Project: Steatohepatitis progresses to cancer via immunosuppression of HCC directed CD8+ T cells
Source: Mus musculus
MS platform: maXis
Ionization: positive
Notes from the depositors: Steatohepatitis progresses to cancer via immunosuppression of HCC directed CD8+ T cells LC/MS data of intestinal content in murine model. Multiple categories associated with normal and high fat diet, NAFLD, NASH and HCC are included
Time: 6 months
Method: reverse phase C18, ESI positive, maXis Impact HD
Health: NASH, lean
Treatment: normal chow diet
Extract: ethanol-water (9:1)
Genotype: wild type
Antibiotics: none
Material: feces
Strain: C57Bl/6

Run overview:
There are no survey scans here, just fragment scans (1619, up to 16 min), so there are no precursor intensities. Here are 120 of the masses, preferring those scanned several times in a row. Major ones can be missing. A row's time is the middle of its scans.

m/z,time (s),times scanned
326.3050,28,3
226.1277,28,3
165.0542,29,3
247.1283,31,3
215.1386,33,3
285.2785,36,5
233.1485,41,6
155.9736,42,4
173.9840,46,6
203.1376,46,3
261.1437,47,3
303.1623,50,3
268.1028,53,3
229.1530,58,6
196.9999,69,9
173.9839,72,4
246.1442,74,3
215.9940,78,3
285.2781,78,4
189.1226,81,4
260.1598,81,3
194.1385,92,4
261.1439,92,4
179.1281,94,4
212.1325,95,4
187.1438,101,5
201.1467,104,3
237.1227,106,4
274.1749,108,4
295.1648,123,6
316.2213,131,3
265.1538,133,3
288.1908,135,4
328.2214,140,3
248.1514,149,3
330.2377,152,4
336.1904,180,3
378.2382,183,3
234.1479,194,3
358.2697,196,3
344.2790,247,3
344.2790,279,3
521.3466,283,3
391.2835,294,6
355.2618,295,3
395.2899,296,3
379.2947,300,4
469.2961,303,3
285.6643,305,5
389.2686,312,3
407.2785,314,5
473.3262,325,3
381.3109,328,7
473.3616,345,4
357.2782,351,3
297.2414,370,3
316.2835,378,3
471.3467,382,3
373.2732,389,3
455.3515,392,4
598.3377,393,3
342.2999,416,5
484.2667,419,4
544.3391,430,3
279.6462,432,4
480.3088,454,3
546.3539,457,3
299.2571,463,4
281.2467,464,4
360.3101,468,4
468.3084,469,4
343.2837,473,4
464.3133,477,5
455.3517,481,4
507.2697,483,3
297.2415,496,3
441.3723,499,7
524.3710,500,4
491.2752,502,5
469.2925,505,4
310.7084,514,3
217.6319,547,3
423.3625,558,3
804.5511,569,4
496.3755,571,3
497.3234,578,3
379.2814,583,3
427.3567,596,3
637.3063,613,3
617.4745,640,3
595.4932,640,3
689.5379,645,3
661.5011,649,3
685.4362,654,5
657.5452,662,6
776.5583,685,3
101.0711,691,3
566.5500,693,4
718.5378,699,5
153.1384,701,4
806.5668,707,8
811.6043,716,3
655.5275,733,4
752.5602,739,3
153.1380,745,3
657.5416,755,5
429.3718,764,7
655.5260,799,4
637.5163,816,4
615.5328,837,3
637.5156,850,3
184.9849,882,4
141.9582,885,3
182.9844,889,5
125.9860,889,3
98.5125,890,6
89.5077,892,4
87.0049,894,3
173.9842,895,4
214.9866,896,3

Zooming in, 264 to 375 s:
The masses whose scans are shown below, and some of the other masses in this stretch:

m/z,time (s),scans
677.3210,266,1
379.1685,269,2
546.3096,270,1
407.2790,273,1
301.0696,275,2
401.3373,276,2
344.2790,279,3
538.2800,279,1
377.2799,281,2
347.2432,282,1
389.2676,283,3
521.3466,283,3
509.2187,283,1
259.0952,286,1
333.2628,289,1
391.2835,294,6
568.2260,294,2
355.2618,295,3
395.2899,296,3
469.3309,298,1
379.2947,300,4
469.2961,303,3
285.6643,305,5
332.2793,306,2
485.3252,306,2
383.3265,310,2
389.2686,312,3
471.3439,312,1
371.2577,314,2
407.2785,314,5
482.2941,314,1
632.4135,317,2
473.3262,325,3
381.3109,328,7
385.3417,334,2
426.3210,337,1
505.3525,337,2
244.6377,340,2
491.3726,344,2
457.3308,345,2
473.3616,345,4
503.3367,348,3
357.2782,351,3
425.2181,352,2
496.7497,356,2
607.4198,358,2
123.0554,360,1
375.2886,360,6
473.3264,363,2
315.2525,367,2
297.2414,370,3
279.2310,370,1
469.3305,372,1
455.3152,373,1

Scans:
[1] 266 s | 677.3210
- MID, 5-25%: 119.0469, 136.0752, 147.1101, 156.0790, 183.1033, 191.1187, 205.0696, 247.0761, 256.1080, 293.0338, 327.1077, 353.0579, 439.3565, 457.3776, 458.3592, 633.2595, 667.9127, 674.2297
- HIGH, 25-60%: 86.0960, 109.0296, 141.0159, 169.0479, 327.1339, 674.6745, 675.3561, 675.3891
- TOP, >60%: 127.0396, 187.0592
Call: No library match. Formula: undetermined. By mass alone: 127.0396 C6H7O3+, 86.0960 C5H12N+. Often a marker: 86.0960 (leucine or isoleucine immonium); isomers are possible.

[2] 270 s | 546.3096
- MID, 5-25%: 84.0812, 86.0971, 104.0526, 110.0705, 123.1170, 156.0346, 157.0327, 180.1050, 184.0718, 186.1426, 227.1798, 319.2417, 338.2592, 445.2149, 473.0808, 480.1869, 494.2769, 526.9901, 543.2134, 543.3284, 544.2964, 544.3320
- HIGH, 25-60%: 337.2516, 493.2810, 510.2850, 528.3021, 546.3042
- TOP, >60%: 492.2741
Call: Tentatively CC(CCC(=O)NC(CO)CS(=O)(=O)O)C1CCC2C3C(O)CC4CC(O)CCC4(C)C3CC(O)C12C (C27H47NO8S, [M+H]+). Confidence 0.65. Likely class: Steroids and steroid derivatives.
Structure candidates for C27H47NO8S [M+H]+, most likely first: CC(CCC(=O)NC(CO)CS(=O)(=O)O)C1CCC2C3C(O)CC4CC(O)CCC4(C)C3CC(O)C12C, p=0.65; CC(CCC(=O)NCC(O)CS(=O)(=O)O)C1CCC2C3C(O)CC4CC(O)CCC4(C)C3CC(O)C12C (in silico), p=0.05; not listed, p=0.30
Annotated peaks: m/z 84.0812 C5H10N+; m/z 86.0971 C5H12N+; m/z 104.0526 C4H10NS+; m/z 123.1170 C9H15+; m/z 180.1050 C7H18NO2S+; m/z 227.1798 C17H23+; m/z 319.2417 C24H31+; m/z 337.2516 C24H33O+; m/z 493.2810 C24H45O8S+ loss of C3H3N; m/z 510.2850 C27H44NO6S+ loss of 2 H2O; m/z 546.3042 precursor

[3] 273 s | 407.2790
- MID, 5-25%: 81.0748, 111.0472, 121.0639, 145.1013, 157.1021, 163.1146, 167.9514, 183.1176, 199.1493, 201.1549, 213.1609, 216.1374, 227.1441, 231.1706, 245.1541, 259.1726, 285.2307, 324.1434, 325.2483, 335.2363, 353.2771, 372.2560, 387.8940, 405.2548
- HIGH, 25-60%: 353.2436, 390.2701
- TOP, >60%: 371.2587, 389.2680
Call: The ion is C24H39O5+. Confidence 1.00. Likely class: Steroids and steroid derivatives.
Annotated peaks: m/z 121.0639 C8H9O+; m/z 145.1013 C11H13+; m/z 183.1176 C14H15+; m/z 245.1541 C16H21O2+; m/z 335.2363 C24H31O+; m/z 371.2587 C24H35O3+ loss of 2 H2O; m/z 389.2680 C24H37O4+ loss of H2O

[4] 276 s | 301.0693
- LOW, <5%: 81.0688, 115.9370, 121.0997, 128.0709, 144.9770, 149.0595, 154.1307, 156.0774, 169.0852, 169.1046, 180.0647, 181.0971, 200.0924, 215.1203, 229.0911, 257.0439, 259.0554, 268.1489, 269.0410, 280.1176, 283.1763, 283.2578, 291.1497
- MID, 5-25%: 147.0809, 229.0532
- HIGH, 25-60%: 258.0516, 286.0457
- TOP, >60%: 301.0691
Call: The ion is C16H13O6+. Confidence 0.99.
Annotated peaks: m/z 144.9770 C4HO6+; m/z 149.0595 C9H9O2+; m/z 257.0439 C14H9O5+ loss of C2H4O; m/z 258.0516 C14H10O5+•; m/z 286.0457 C15H10O6+•; m/z 301.0691 precursor

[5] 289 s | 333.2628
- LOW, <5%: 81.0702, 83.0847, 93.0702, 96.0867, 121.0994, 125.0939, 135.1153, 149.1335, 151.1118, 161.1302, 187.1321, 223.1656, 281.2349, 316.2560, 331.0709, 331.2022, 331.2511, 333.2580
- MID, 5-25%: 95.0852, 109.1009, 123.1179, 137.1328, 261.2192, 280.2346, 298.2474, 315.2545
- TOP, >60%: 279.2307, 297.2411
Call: Likely formula C18H36O5 ([M+H]+, ion C18H37O5+). Confidence 0.98. Likely class: Fatty Acyls.
Annotated peaks: m/z 81.0702 C6H9+; m/z 83.0847 C6H11+; m/z 95.0852 C7H11+; m/z 109.1009 C8H13+; m/z 137.1328 C10H17+; m/z 261.2192 C18H29O+; m/z 279.2307 C18H31O2+ loss of 3 H2O; m/z 297.2411 C18H33O3+ loss of 2 H2O

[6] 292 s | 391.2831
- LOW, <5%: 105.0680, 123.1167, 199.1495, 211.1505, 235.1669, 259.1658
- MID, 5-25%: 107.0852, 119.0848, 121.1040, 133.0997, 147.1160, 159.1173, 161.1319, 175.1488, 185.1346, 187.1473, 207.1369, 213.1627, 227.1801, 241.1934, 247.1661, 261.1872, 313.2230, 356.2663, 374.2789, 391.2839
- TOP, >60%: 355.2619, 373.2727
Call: The ion is C24H39O4+. Confidence 1.00. Likely class: Steroids and steroid derivatives.
Annotated peaks: m/z 107.0852 C8H11+; m/z 119.0848 C9H11+; m/z 123.1167 C9H15+; m/z 147.1160 C11H15+; m/z 159.1173 C12H15+; m/z 161.1319 C12H17+; m/z 175.1488 C13H19+; m/z 187.1473 C14H19+; m/z 207.1369 C13H19O2+; m/z 213.1627 C16H21+; m/z 227.1801 C17H23+; m/z 241.1934 C18H25+; m/z 355.2619 C24H35O2+ loss of 2 H2O; m/z 373.2727 C24H37O3+ loss of H2O; m/z 391.2839 precursor

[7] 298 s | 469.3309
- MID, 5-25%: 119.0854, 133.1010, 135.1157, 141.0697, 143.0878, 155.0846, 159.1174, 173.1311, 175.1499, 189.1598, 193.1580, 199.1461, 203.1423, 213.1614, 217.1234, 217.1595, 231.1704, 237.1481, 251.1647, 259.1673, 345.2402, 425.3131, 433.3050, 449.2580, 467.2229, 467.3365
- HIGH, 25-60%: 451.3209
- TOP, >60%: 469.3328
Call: The ion is C30H45O4+. Confidence 0.99.
Annotated peaks: m/z 119.0854 C9H11+; m/z 133.1010 C10H13+; m/z 135.1157 C10H15+; m/z 141.0697 C11H9+; m/z 155.0846 C12H11+; m/z 159.1174 C12H15+; m/z 173.1311 C13H17+; m/z 193.1580 C13H21O+; m/z 203.1423 C14H19O+; m/z 217.1595 C15H21O+; m/z 237.1481 C14H21O3+; m/z 251.1647 C15H23O3+; m/z 259.1673 C17H23O2+; m/z 345.2402 C22H33O3+; m/z 451.3209 C30H43O3+ loss of H2O; m/z 469.3328 precursor

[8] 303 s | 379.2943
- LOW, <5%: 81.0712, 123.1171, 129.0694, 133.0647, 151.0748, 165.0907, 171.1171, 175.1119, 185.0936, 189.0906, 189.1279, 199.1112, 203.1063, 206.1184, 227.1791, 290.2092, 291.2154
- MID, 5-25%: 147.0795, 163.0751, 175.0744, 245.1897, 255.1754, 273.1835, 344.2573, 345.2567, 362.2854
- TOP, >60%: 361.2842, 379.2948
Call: Likely formula C22H38N2O3 ([M+H]+, ion C22H39N2O3+). Confidence 0.79.
Annotated peaks: m/z 123.1171 C9H15+; m/z 129.0694 C10H9+; m/z 147.0795 C10H11O+; m/z 151.0748 C9H11O2+; m/z 163.0751 C10H11O2+; m/z 165.0907 C10H13O2+; m/z 171.1171 C13H15+; m/z 175.0744 C11H11O2+; m/z 189.0906 C12H13O2+; m/z 203.1063 C13H15O2+; m/z 245.1897 C17H25O+; m/z 344.2573 C22H34NO2+ loss of H2O + NH3; m/z 361.2842 C22H37N2O2+ loss of H2O; m/z 379.2948 precursor

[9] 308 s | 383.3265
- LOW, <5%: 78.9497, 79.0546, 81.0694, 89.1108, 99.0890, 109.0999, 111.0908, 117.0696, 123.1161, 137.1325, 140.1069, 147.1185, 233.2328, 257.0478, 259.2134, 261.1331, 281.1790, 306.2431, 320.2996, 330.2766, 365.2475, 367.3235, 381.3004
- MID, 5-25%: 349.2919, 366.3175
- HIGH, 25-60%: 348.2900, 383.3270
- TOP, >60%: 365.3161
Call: Likely formula C22H42N2O3 ([M+H]+, ion C22H43N2O3+). Confidence 0.95.
Annotated peaks: m/z 330.2766 C22H36NO+ loss of 2 H2O + NH3; m/z 348.2900 C22H38NO2+ loss of H2O + NH3; m/z 365.3161 C22H41N2O2+ loss of H2O; m/z 383.3270 precursor

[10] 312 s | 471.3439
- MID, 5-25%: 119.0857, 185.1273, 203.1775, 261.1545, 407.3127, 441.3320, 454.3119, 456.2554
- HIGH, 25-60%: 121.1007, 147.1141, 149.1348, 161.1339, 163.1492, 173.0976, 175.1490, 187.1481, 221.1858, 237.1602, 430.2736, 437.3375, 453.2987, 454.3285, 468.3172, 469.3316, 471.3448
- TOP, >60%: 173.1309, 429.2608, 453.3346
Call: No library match. Formula: undetermined. Mass differences fit H2O to 453.3346, CH2O to 441.3320. By mass alone: 121.1007 C9H13+, 119.0857 C9H11+.

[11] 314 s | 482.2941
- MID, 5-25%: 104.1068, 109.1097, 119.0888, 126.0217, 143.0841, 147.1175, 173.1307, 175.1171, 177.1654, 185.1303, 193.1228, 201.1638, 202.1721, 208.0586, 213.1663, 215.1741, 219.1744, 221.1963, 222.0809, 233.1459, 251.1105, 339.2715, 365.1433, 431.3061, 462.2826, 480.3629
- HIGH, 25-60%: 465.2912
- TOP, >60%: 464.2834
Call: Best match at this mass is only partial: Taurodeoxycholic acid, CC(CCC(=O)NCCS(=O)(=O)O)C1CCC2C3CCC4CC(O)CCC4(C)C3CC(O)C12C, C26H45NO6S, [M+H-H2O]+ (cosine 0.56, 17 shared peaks). Formula: undetermined. Mass differences fit H2O to 464.2834. By mass alone: 147.1175 C11H15+, 104.1068 C5H14NO+. Often a marker: 104.1068 (choline); isomers are possible.

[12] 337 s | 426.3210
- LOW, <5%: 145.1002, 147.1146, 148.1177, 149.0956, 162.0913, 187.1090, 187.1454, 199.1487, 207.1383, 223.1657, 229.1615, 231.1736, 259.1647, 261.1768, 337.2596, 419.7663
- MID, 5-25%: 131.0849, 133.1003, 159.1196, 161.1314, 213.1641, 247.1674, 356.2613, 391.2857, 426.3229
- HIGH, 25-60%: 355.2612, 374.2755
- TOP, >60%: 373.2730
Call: C24H40O5, [M+NH4]+: cholic acid or an isomer (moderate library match). CC(CCC(=O)O)C1CCC2C3C(O)CC4CC(O)CCC4(C)C3CC(O)C12C.
Annotated peaks: m/z 131.0849 C10H11+; m/z 133.1003 C10H13+; m/z 145.1002 C11H13+; m/z 161.1314 C12H17+; m/z 199.1487 C15H19+; m/z 213.1641 C16H21+; m/z 355.2612 C24H35O2+; m/z 373.2730 C24H37O3+ loss of 2 H2O + NH3; m/z 391.2857 C24H39O4+ loss of H2O + NH3; m/z 426.3229 precursor

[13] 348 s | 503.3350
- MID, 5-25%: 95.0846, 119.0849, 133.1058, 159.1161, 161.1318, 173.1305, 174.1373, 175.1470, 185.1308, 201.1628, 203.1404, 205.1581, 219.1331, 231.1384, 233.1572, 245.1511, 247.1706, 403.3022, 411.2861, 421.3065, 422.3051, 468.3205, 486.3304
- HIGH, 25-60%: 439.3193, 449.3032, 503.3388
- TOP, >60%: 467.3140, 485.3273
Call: The ion is C30H47O6+. Confidence 1.00. Likely class: Prenol lipids.
Annotated peaks: m/z 95.0846 C7H11+; m/z 119.0849 C9H11+; m/z 159.1161 C12H15+; m/z 161.1318 C12H17+; m/z 175.1470 C13H19+; m/z 185.1308 C14H17+; m/z 201.1628 C15H21+; m/z 205.1581 C14H21O+; m/z 231.1384 C15H19O2+; m/z 403.3022 C22H43O6+; m/z 411.2861 C27H39O3+ loss of C3H8O3; m/z 421.3065 C29H41O2+; m/z 439.3193 C29H43O3+ loss of CH2O2 + H2O; m/z 449.3032 C30H41O3+ loss of 3 H2O; m/z 467.3140 C30H43O4+ loss of 2 H2O; m/z 468.3205 C30H44O4+•; m/z 485.3273 C30H45O5+ loss of H2O; m/z 503.3388 precursor

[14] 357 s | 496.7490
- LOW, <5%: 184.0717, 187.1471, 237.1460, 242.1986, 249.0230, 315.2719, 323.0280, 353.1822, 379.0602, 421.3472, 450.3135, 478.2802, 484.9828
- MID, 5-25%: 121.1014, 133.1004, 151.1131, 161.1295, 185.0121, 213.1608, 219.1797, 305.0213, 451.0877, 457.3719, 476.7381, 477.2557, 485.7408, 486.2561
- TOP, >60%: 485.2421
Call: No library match. Formula: undetermined. By mass alone: 133.1004 C10H13+, 121.1014 C9H13+.

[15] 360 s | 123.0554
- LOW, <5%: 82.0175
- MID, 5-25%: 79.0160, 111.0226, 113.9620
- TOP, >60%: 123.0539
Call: The ion is C6H7N2O+. This scan alone may not settle the call.

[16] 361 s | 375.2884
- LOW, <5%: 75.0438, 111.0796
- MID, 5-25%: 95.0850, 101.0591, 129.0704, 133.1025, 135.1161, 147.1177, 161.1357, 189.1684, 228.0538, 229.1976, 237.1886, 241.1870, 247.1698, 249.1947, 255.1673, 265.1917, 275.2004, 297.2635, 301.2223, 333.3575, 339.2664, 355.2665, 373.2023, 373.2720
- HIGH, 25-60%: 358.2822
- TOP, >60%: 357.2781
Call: The ion is C24H39O3+. Confidence 1.00. Likely class: Steroids and steroid derivatives.
Annotated peaks: m/z 75.0438 C3H7O2+; m/z 95.0850 C7H11+; m/z 101.0591 C5H9O2+; m/z 111.0796 C7H11O+; m/z 129.0704 C10H9+; m/z 135.1161 C10H15+; m/z 247.1698 C16H23O2+; m/z 275.2004 C18H27O2+; m/z 339.2664 C24H35O+ loss of 2 H2O; m/z 357.2781 C24H37O2+ loss of H2O

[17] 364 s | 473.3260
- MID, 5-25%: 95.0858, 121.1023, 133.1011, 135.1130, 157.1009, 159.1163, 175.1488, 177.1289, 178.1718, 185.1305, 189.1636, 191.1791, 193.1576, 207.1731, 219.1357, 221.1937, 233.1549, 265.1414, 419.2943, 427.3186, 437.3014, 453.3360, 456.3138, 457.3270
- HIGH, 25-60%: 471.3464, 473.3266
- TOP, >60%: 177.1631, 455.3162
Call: The ion is C29H45O5+. Confidence 0.99.
Annotated peaks: m/z 95.0858 C7H11+; m/z 133.1011 C10H13+; m/z 157.1009 C12H13+; m/z 159.1163 C12H15+; m/z 175.1488 C13H19+; m/z 177.1631 C13H21+; m/z 189.1636 C14H21+; m/z 191.1791 C14H23+; m/z 193.1576 C13H21O+; m/z 207.1731 C14H23O+; m/z 265.1414 C15H21O4+; m/z 419.2943 C29H39O2+ loss of 3 H2O; m/z 427.3186 C28H43O3+ loss of CH2O2; m/z 437.3014 C29H41O3+ loss of 2 H2O; m/z 455.3162 C29H43O4+ loss of H2O; m/z 473.3266 precursor

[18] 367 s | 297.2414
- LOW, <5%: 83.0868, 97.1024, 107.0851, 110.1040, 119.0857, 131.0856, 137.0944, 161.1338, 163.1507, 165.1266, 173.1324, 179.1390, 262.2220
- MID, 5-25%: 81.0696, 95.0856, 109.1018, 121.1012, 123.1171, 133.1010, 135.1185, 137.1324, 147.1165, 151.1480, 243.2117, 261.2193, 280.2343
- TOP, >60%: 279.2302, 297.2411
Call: The ion is C18H33O3+. Confidence 1.00.
Annotated peaks: m/z 81.0696 C6H9+; m/z 95.0856 C7H11+; m/z 107.0851 C8H11+; m/z 109.1018 C8H13+; m/z 121.1012 C9H13+; m/z 123.1171 C9H15+; m/z 133.1010 C10H13+; m/z 137.1324 C10H17+; m/z 147.1165 C11H15+; m/z 151.1480 C11H19+; m/z 165.1266 C11H17O+; m/z 243.2117 C18H27+ loss of 3 H2O; m/z 261.2193 C18H29O+ loss of 2 H2O; m/z 279.2302 C18H31O2+ loss of H2O; m/z 297.2411 precursor

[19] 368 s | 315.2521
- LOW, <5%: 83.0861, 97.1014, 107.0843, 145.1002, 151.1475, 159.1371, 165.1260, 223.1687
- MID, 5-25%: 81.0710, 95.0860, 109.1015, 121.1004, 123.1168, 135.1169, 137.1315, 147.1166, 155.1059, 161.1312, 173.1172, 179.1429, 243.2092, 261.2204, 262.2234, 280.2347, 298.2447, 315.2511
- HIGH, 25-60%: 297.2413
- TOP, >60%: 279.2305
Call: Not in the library, but it fragments like FA 18:2;O offset by +18.0106 = +H2O. That gives C18H35O4+. Treat the relationship as a lead only.
Annotated peaks: m/z 83.0861 C6H11+; m/z 95.0860 C7H11+; m/z 97.1014 C7H13+; m/z 107.0843 C8H11+; m/z 109.1015 C8H13+; m/z 121.1004 C9H13+; m/z 123.1168 C9H15+; m/z 135.1169 C10H15+; m/z 137.1315 C10H17+; m/z 145.1002 C11H13+; m/z 147.1166 C11H15+; m/z 151.1475 C11H19+; m/z 161.1312 C12H17+; m/z 165.1260 C11H17O+; m/z 243.2092 C18H27+; m/z 261.2204 C18H29O+ loss of 3 H2O; m/z 279.2305 C18H31O2+ loss of 2 H2O; m/z 297.2413 C18H33O3+ loss of H2O; m/z 315.2511 precursor

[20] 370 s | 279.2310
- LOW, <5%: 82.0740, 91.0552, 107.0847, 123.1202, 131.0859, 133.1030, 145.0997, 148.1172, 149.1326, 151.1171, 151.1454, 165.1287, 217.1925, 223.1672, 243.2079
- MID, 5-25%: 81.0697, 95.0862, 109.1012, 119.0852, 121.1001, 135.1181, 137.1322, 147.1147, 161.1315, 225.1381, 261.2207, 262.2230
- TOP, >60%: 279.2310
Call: The ion is C18H31O2+. Confidence 1.00.
Annotated peaks: m/z 81.0697 C6H9+; m/z 95.0862 C7H11+; m/z 107.0847 C8H11+; m/z 109.1012 C8H13+; m/z 119.0852 C9H11+; m/z 121.1001 C9H13+; m/z 131.0859 C10H11+; m/z 137.1322 C10H17+; m/z 149.1326 C11H17+; m/z 161.1315 C12H17+; m/z 261.2207 C18H29O+ loss of H2O; m/z 279.2310 precursor

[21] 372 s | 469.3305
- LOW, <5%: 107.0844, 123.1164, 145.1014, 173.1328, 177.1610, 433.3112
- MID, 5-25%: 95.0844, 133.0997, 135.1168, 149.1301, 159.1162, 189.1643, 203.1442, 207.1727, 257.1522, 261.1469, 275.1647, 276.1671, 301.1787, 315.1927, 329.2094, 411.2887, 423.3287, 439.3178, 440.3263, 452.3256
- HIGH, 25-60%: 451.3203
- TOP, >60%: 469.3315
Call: The ion is C30H45O4+. Confidence 1.00.
Annotated peaks: m/z 95.0844 C7H11+; m/z 107.0844 C8H11+; m/z 123.1164 C9H15+; m/z 135.1168 C10H15+; m/z 145.1014 C11H13+; m/z 159.1162 C12H15+; m/z 173.1328 C13H17+; m/z 189.1643 C14H21+; m/z 207.1727 C14H23O+; m/z 257.1522 C17H21O2+; m/z 261.1469 C16H21O3+; m/z 275.1647 C17H23O3+; m/z 301.1787 C19H25O3+; m/z 315.1927 C20H27O3+; m/z 329.2094 C21H29O3+; m/z 411.2887 C27H39O3+ loss of C3H6O; m/z 433.3112 C30H41O2+ loss of 2 H2O; m/z 439.3178 C29H43O3+ loss of CH2O; m/z 440.3263 C29H44O3+•; m/z 451.3203 C30H43O3+ loss of H2O; m/z 469.3315 precursor

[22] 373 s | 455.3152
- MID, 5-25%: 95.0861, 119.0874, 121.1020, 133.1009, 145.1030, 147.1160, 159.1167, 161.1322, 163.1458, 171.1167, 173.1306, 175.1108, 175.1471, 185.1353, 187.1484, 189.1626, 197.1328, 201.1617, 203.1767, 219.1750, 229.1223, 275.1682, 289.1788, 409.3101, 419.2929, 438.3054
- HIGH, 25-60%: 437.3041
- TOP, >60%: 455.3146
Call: The ion is C29H43O4+. Confidence 1.00.
Annotated peaks: m/z 95.0861 C7H11+; m/z 121.1020 C9H13+; m/z 133.1009 C10H13+; m/z 147.1160 C11H15+; m/z 159.1167 C12H15+; m/z 161.1322 C12H17+; m/z 171.1167 C13H15+; m/z 175.1108 C12H15O+; m/z 175.1471 C13H19+; m/z 187.1484 C14H19+; m/z 189.1626 C14H21+; m/z 197.1328 C15H17+; m/z 219.1750 C15H23O+; m/z 229.1223 C15H17O2+; m/z 289.1788 C18H25O3+; m/z 409.3101 C28H41O2+ loss of CH2O2; m/z 419.2929 C29H39O2+ loss of 2 H2O; m/z 437.3041 C29H41O3+ loss of H2O; m/z 455.3146 precursor

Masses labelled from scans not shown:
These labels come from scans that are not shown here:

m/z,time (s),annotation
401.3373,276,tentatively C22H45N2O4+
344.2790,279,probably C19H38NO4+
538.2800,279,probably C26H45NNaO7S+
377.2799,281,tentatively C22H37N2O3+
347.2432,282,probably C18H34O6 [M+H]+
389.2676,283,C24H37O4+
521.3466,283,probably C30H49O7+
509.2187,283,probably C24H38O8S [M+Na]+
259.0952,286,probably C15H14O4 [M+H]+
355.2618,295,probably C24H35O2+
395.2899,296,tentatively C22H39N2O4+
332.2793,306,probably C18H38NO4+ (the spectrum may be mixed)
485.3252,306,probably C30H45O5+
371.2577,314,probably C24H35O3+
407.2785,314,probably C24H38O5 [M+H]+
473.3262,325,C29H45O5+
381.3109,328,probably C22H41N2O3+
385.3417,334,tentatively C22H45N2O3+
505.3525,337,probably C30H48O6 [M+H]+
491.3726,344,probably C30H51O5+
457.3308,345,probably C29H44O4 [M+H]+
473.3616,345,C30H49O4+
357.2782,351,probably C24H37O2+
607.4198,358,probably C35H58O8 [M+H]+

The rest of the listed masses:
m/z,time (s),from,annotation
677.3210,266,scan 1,unlabelled
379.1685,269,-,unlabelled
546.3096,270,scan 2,"tentatively CC(CCC(=O)NC(CO)CS(=O)(=O)O)C1CCC2C3C(O)CC4CC(O)CCC4(C)C3CC(O)C12C, C27H47NO8S [M+H]+"
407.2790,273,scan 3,C24H39O5+
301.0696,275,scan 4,C16H13O6+
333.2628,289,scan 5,probably C18H36O5 [M+H]+
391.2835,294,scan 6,C24H39O4+
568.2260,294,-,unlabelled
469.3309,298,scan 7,C30H45O4+
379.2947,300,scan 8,probably C22H38N2O3 [M+H]+
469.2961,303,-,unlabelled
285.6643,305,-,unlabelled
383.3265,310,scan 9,probably C22H42N2O3 [M+H]+
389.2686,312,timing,probably [M+H-H2O]+ of the molecule that gives 407.2785 (C24H38O5)
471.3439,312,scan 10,unlabelled
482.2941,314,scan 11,unlabelled
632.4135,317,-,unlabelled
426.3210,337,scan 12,"tentatively cholic acid or an isomer, C24H40O5 [M+NH4]+"
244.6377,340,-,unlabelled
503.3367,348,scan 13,C30H47O6+
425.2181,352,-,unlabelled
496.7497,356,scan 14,unlabelled
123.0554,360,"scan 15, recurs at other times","probably C6H7N2O+ (perhaps background, or a peak's tail)"
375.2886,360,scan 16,C24H39O3+
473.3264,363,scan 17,C29H45O5+
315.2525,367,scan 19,C18H35O4+
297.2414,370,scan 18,C18H33O3+
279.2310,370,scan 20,C18H31O2+
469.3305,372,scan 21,C30H45O4+
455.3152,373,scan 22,C29H43O4+

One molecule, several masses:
- At 314 s, 2 masses probably come from one molecule, C24H38O5: 407.2785 [M+H]+ and 389.2686 [M+H-H2O]+.